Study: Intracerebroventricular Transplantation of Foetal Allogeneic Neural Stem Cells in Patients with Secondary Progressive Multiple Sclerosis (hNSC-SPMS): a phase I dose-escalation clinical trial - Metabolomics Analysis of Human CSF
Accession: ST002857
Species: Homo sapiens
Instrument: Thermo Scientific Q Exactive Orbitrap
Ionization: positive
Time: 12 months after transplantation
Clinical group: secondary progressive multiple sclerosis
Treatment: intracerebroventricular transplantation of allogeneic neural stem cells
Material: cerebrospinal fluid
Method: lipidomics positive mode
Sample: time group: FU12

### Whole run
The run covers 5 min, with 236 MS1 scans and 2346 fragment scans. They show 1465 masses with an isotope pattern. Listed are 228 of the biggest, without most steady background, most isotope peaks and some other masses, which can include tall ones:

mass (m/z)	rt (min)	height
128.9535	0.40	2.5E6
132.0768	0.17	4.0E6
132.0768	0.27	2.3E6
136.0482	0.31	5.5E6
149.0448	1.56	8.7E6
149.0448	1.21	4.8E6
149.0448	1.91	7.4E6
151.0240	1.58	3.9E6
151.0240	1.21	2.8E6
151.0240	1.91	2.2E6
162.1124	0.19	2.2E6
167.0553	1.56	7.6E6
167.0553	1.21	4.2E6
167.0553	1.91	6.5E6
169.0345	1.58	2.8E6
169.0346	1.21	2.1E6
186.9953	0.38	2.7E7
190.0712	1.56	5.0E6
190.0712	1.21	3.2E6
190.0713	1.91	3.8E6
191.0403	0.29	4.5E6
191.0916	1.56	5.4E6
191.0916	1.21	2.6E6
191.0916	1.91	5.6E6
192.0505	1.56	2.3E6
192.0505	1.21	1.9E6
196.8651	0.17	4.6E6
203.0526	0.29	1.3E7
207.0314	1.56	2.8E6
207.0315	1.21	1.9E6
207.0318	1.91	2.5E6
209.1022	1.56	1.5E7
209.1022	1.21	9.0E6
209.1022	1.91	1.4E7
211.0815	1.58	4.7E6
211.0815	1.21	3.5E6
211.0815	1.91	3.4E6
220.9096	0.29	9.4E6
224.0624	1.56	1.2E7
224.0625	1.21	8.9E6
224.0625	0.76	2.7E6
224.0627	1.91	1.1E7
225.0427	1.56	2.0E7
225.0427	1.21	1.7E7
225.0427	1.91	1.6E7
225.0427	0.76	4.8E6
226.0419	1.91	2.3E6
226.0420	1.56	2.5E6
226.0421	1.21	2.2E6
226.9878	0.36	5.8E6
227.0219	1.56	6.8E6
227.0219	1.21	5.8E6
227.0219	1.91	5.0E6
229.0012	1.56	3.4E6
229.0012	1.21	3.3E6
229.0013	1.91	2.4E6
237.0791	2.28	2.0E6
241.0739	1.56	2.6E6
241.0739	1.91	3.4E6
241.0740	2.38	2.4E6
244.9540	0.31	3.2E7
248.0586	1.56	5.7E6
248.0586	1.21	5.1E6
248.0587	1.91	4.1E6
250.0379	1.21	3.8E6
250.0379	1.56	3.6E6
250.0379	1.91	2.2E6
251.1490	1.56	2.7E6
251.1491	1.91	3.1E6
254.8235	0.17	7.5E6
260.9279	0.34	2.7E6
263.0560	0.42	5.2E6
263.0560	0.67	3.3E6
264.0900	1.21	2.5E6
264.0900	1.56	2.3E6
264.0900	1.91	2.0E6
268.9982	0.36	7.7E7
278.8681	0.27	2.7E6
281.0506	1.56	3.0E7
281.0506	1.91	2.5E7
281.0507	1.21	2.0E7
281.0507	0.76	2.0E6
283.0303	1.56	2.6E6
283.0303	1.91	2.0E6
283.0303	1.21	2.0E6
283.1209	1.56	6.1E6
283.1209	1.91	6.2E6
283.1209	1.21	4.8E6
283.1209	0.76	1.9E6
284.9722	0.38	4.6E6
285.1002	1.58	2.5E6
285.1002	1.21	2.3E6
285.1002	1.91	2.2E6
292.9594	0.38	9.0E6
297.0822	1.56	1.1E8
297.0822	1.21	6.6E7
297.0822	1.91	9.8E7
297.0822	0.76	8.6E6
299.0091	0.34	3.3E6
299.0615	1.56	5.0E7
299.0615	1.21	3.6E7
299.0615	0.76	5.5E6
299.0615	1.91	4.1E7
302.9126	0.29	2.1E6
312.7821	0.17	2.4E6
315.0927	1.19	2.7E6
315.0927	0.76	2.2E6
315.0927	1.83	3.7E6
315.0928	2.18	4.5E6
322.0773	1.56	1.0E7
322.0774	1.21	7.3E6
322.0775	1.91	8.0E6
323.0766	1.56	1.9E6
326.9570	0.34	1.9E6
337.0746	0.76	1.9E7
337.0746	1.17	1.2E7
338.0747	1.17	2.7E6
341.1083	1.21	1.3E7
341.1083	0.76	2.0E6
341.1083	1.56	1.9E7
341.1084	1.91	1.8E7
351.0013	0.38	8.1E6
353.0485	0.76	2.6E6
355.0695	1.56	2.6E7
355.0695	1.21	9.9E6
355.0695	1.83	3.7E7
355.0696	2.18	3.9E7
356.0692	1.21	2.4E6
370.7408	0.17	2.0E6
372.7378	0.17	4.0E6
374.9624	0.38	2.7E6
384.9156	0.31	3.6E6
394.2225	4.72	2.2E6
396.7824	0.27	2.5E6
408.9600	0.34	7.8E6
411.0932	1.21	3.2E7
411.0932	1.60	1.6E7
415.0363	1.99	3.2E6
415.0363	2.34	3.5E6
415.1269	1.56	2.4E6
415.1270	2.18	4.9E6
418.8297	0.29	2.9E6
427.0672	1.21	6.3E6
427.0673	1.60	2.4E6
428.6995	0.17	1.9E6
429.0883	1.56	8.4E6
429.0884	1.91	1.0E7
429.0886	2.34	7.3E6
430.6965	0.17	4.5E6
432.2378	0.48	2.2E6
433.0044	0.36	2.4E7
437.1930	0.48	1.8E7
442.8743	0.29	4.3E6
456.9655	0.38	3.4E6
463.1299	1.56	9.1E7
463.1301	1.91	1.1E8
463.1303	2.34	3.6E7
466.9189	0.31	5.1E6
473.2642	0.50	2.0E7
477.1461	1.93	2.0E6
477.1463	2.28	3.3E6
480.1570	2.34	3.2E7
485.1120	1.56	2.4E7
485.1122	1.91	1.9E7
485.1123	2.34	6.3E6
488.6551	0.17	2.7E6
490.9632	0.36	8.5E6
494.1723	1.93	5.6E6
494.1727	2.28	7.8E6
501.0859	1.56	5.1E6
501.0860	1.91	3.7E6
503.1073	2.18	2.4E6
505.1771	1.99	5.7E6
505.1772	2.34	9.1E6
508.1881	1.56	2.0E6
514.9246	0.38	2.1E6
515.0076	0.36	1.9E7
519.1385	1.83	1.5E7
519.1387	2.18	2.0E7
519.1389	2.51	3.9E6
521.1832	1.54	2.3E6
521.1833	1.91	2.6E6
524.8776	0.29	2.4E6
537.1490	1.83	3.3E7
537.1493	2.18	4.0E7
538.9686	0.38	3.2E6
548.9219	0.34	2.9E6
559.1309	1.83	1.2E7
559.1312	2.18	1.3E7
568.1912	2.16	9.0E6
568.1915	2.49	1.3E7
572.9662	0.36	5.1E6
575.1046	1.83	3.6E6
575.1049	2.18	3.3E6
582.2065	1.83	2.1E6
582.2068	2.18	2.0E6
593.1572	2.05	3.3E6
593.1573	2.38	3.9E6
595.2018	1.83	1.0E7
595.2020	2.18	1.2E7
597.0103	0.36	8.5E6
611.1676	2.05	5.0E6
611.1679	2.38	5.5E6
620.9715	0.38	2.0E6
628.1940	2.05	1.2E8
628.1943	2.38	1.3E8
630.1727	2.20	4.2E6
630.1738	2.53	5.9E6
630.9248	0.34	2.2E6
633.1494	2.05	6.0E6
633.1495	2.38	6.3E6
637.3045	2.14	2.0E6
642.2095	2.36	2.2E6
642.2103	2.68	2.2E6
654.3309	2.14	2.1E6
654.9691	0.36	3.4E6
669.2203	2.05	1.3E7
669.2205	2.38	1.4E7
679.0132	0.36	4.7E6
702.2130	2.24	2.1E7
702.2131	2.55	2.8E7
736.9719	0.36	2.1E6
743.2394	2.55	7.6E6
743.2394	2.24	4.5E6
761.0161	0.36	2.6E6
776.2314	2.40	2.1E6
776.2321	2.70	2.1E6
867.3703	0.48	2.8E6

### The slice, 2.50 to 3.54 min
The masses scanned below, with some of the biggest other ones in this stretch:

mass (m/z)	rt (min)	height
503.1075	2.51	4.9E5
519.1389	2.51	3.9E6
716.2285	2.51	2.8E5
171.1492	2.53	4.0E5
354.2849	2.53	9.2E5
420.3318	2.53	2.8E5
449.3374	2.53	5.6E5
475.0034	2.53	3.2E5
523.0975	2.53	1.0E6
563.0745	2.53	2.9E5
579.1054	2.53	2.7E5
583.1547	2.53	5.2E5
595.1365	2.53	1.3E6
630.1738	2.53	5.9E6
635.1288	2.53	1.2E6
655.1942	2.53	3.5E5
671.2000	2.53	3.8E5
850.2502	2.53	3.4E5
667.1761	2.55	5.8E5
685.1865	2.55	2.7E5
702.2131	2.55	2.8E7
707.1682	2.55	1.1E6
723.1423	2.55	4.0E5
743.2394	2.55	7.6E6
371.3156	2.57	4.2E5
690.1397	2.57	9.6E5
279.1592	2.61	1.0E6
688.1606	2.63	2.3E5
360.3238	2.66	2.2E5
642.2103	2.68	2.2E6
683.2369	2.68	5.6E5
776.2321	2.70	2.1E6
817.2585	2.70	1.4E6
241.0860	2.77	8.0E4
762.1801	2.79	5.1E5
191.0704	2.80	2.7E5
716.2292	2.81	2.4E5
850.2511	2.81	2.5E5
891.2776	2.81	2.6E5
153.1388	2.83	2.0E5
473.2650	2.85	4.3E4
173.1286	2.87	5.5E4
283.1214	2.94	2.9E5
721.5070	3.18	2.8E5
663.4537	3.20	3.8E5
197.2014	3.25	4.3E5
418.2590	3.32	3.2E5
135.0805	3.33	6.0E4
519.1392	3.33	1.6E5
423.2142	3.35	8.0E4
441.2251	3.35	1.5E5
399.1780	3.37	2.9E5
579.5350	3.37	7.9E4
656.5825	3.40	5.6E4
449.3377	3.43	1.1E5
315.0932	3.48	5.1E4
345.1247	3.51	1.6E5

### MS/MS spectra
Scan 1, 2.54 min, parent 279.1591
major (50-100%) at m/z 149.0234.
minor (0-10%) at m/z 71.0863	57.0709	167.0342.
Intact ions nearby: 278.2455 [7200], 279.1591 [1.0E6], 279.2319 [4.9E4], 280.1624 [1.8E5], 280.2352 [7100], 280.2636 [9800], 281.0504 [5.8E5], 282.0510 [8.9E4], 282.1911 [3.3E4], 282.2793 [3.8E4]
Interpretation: [M+H]+ of C16H22O4; best candidate, uncertain: MEHP, CCCCC(CC)COC(=O)c1ccccc1C(=O)O. (p = 0.55). Class: Benzene and substituted derivatives.
Candidates for C16H22O4 [M+H]+, with the chance of each: MEHP, CCCCC(CC)COC(=O)c1ccccc1C(=O)O 0.55; Dibutyl phthalate, CCCCOC(=O)c1ccccc1C(=O)OCCCC 0.08; Octyl hydrogen phthalate, CCCCCCCCOC(=O)c1ccccc1C(=O)O 0.06; Diisobutyl phthalate, CC(C)COC(=O)c1ccccc1C(=O)OCC(C)C 0.04; other 0.27
Peak formulas, by exact mass: 57.0709: C4H9+; 71.0863: C5H11+; 149.0234: C8H5O3+ (loss of C8H18O); 167.0342: C8H7O4+ (loss of C8H16)

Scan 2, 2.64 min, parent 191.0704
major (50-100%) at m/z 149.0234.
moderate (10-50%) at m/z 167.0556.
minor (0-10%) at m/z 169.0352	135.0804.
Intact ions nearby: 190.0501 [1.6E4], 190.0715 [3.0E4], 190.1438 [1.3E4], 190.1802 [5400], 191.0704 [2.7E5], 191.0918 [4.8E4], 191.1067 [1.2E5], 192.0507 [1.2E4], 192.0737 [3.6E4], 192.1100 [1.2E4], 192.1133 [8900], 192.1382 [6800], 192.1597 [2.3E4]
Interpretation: Composition C11H11O3+; not identified further. (p = 0.99).
Candidates for C11H12O4 [M+H-H2O]+, with the chance of each: 2-propoxycarbonylbenzoic acid, CCCOC(=O)c1ccccc1C(=O)O 0.40; other 0.60
Peak formulas, by exact mass: 149.0234: C8H5O3+ (loss of C3H6)

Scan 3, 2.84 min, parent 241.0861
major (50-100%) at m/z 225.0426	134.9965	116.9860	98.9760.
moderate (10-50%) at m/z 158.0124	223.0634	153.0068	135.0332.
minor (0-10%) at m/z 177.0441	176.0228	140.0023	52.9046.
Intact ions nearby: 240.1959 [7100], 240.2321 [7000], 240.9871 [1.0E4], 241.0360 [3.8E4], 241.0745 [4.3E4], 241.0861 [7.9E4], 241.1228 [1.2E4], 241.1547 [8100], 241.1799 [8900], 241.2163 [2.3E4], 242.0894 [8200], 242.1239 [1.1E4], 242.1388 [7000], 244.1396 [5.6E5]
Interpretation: Probably not a sample metabolite as such: calcium adduct ion, CaC9H17N2O3+. (p = 0.76) The spectrum may be mixed.

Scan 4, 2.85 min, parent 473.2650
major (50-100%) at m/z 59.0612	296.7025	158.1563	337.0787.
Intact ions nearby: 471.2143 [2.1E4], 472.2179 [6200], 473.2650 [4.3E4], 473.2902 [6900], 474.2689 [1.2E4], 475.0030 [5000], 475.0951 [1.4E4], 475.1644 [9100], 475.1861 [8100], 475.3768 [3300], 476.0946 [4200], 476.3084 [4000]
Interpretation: Tentative composition C26H37N2O6+. Much of the strong signal is not assigned to this ion.

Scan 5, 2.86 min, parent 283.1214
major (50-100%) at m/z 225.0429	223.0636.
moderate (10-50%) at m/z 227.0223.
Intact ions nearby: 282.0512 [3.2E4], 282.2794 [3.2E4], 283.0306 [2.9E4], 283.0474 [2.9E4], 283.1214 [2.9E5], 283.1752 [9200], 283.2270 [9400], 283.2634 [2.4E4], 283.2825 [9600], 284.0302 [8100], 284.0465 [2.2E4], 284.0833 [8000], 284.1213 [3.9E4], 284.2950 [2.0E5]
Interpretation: Likely siloxane background ion. (p = 0.95)

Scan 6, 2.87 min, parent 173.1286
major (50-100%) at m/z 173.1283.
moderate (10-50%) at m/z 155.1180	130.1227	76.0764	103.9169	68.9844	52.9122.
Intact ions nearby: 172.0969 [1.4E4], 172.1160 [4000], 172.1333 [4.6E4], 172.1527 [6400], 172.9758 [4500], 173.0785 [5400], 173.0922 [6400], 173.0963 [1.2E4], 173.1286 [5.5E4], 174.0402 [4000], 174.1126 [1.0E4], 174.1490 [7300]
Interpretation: Composition C8H17N2O2+; not identified further. (p = 0.98).
Peak formulas, by exact mass: 76.0764: C3H10NO+ (loss of C5H7NO); 130.1227: C7H16NO+ (loss of HNCO); 155.1180: C8H15N2O+ (loss of H2O); 173.1283: precursor

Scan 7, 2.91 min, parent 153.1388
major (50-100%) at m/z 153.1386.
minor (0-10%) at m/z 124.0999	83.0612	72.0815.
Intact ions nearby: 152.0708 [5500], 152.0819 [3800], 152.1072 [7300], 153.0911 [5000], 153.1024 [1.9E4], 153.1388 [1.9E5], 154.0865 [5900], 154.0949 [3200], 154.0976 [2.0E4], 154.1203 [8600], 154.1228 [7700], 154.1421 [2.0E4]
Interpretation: Composition C9H17N2+; not identified further. (p = 0.98).
Peak formulas, by exact mass: 72.0815: C4H10N+ (loss of C5H7N); 83.0612: C4H7N2+ (loss of C5H10); 153.1386: precursor

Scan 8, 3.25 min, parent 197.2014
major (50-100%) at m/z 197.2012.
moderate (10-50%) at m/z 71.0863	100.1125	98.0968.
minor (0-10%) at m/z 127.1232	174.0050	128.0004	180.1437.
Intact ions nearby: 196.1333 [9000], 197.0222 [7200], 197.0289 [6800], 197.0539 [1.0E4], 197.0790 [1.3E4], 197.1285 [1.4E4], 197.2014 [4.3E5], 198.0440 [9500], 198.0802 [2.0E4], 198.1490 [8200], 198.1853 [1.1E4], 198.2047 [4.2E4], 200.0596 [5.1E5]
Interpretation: Composition C12H25N2+; not identified further. (p = 0.99).
Peak formulas, by exact mass: 71.0863: C5H11+ (loss of C7H14N2); 98.0968: C6H12N+ (loss of C6H13N); 100.1125: C6H14N+ (loss of C6H11N); 127.1232: C7H15N2+ (loss of C5H10); 197.2012: precursor

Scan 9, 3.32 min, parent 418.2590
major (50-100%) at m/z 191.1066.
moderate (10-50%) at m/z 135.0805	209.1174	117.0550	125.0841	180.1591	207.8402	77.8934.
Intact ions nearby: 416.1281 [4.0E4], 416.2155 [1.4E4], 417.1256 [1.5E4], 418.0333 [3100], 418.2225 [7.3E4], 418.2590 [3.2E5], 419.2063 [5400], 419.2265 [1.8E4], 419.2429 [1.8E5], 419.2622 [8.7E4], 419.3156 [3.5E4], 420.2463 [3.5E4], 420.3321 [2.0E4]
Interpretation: C24H36NO5+; most likely C24H32O5 as [M+NH4]+. No structure assigned. (p = 0.97). Class: Benzene and substituted derivatives.
Candidates for C24H32O5 [M+NH4]+, with the chance of each: CCCOCC(O)COc1ccc(C(C)(C)c2ccc(OCC3CO3)cc2)cc1 0.27; CC(C)OCC(O)COc1ccc(C(C)(C)c2ccc(OCC3CO3)cc2)cc1 (in silico) 0.16; other 0.57
Peak formulas, by exact mass: 117.0550: C5H9O3+; 135.0805: C9H11O+; 191.1066: C12H15O2+; 209.1174: C12H17O3+

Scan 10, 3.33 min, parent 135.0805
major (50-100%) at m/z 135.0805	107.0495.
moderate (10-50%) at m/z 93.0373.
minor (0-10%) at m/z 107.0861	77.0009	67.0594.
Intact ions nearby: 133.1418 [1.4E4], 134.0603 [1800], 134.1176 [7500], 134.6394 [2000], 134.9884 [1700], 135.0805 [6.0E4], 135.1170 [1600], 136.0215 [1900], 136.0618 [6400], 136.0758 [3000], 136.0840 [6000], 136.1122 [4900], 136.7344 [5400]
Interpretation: Composition C9H11O+; not identified further. (p = 0.99).
Candidates for C9H10O [M+H]+, with the chance of each: 6-prop-1-enylcyclohexa-2,4-dien-1-one, CC=CC1C=CC=CC1=O 0.05; Chavicol, C=CCc1ccc(O)cc1 0.05; other 0.90
Peak formulas, by exact mass: 107.0495: C7H7O+ (loss of C2H4); 107.0861: C8H11+ (loss of CO); 135.0805: precursor

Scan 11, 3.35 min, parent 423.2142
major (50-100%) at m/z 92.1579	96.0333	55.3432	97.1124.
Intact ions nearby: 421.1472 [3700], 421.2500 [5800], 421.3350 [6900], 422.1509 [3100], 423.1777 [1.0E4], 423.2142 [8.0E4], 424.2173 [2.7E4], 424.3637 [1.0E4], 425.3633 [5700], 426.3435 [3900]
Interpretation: Composition C24H32NaO5+; not identified further. Another ion of the same compound would help confirm this. Much of the strong signal is not assigned to this ion.

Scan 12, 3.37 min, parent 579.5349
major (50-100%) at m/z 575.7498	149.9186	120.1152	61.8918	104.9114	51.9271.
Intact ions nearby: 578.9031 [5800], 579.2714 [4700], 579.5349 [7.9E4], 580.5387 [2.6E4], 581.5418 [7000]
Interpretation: Likely inorganic or metal-containing ion. (p = 0.65)

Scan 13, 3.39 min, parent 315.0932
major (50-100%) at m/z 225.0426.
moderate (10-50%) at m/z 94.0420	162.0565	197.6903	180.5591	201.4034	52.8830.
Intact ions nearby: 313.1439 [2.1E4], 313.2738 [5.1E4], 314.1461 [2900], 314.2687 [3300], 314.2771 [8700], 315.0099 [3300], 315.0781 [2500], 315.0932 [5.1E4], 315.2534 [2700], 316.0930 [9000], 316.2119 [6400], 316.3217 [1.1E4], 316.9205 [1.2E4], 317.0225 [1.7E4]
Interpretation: Likely siloxane background ion. A better scan would help confirm this. (p = 0.93)

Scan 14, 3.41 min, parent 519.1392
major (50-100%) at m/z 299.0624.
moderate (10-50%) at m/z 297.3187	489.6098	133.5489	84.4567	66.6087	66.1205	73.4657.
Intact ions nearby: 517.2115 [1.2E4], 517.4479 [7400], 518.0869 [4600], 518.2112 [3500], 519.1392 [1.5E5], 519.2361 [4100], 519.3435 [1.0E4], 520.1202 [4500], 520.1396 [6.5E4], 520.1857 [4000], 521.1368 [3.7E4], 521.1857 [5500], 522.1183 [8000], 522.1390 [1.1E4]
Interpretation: Likely siloxane background ion. A better scan would help confirm this. (p = 0.93)

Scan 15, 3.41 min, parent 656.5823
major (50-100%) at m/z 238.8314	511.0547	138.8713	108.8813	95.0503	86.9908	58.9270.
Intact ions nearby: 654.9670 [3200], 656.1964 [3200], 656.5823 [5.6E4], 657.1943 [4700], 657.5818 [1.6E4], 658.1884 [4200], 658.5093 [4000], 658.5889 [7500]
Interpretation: Tentative composition C39H78NO6+. Much of the strong signal is not assigned to this ion.

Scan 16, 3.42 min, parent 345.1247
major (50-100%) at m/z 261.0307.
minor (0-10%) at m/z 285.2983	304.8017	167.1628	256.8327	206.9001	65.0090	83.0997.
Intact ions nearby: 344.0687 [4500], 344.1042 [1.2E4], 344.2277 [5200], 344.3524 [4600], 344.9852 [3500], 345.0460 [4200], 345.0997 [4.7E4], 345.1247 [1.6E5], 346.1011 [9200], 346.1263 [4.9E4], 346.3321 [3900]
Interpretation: Formula candidates: C19H22O4P+, score 0.17. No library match.

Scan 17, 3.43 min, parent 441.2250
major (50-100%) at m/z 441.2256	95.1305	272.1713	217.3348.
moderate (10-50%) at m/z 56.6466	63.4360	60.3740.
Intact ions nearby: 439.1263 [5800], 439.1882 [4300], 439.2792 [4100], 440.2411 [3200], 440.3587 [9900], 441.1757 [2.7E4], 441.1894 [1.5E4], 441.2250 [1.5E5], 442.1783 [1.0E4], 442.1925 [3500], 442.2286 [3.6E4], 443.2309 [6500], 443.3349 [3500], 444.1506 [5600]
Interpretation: Composition C24H34NaO6+; not identified further. Another ion of the same compound would help confirm this. Much of the strong signal is not assigned to this ion.

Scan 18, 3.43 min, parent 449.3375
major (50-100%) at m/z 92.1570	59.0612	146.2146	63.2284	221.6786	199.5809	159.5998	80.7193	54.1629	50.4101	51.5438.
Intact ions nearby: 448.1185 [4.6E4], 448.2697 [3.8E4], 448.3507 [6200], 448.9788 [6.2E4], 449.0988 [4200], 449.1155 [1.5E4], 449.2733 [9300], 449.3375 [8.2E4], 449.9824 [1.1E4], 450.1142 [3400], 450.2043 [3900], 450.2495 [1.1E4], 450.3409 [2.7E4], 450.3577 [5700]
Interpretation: Tentative composition C26H45N2O4+. A better scan would help confirm this. Much of the strong signal is not assigned to this ion. The spectrum may be mixed.

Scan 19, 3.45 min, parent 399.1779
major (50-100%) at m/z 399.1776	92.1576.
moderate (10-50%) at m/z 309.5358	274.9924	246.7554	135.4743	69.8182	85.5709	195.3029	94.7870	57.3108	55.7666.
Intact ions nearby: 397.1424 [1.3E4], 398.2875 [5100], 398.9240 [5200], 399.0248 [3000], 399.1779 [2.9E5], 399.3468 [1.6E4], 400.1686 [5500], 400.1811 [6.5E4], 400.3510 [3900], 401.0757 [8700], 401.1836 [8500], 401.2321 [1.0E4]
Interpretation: Tentative composition C21H28NaO6+. Another ion of the same compound would help confirm this. Much of the strong signal is not assigned to this ion.

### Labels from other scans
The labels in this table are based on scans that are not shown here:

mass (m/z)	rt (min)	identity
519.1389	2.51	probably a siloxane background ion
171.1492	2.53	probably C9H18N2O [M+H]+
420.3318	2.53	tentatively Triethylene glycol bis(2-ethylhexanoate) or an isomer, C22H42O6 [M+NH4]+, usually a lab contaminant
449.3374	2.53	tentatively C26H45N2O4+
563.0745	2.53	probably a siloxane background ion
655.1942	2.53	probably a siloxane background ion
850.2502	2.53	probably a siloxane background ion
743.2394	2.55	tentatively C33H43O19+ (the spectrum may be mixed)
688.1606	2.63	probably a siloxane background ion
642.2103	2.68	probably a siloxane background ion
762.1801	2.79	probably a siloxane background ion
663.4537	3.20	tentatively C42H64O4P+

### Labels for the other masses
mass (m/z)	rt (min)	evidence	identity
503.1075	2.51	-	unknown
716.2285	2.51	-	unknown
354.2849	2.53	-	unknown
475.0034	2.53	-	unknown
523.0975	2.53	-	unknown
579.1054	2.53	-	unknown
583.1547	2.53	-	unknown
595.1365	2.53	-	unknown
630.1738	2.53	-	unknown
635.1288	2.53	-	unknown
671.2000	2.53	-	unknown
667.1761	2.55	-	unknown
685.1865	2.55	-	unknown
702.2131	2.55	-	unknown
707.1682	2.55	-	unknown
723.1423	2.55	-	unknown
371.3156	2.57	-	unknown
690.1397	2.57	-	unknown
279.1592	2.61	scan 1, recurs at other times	tentatively MEHP, C16H22O4 [M+H]+, usually a lab contaminant (perhaps background, or a peak's tail)
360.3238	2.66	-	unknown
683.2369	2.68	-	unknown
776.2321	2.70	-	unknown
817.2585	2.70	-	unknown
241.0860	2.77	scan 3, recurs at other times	probably a calcium adduct ion (perhaps background, or a peak's tail)
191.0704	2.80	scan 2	C11H11O3+
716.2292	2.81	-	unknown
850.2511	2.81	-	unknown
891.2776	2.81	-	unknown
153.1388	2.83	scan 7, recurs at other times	C9H17N2+ (perhaps background, or a peak's tail)
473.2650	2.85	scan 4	tentatively C26H37N2O6+ (the spectrum may be mixed)
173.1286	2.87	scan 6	C8H17N2O2+
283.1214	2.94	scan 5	probably a siloxane background ion
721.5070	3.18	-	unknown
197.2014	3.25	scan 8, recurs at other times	C12H25N2+ (perhaps background, or a peak's tail)
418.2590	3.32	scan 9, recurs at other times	probably C24H32O5 [M+NH4]+ (perhaps background, or a peak's tail)
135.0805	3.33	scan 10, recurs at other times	C9H11O+ (perhaps background, or a peak's tail)
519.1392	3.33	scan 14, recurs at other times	probably a siloxane background ion (perhaps background, or a peak's tail)
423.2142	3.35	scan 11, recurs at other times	probably C24H32NaO5+ (the spectrum may be mixed) (perhaps background, or a peak's tail)
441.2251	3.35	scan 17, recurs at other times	probably C24H34NaO6+ (the spectrum may be mixed) (perhaps background, or a peak's tail)
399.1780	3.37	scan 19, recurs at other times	tentatively C21H28NaO6+ (the spectrum may be mixed) (perhaps background, or a peak's tail)
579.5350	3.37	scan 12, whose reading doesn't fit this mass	unknown
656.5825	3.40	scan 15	tentatively C39H78NO6+ (the spectrum may be mixed)
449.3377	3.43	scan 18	tentatively C26H45N2O4+ (the spectrum may be mixed)
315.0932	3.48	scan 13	probably a siloxane background ion
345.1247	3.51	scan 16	unknown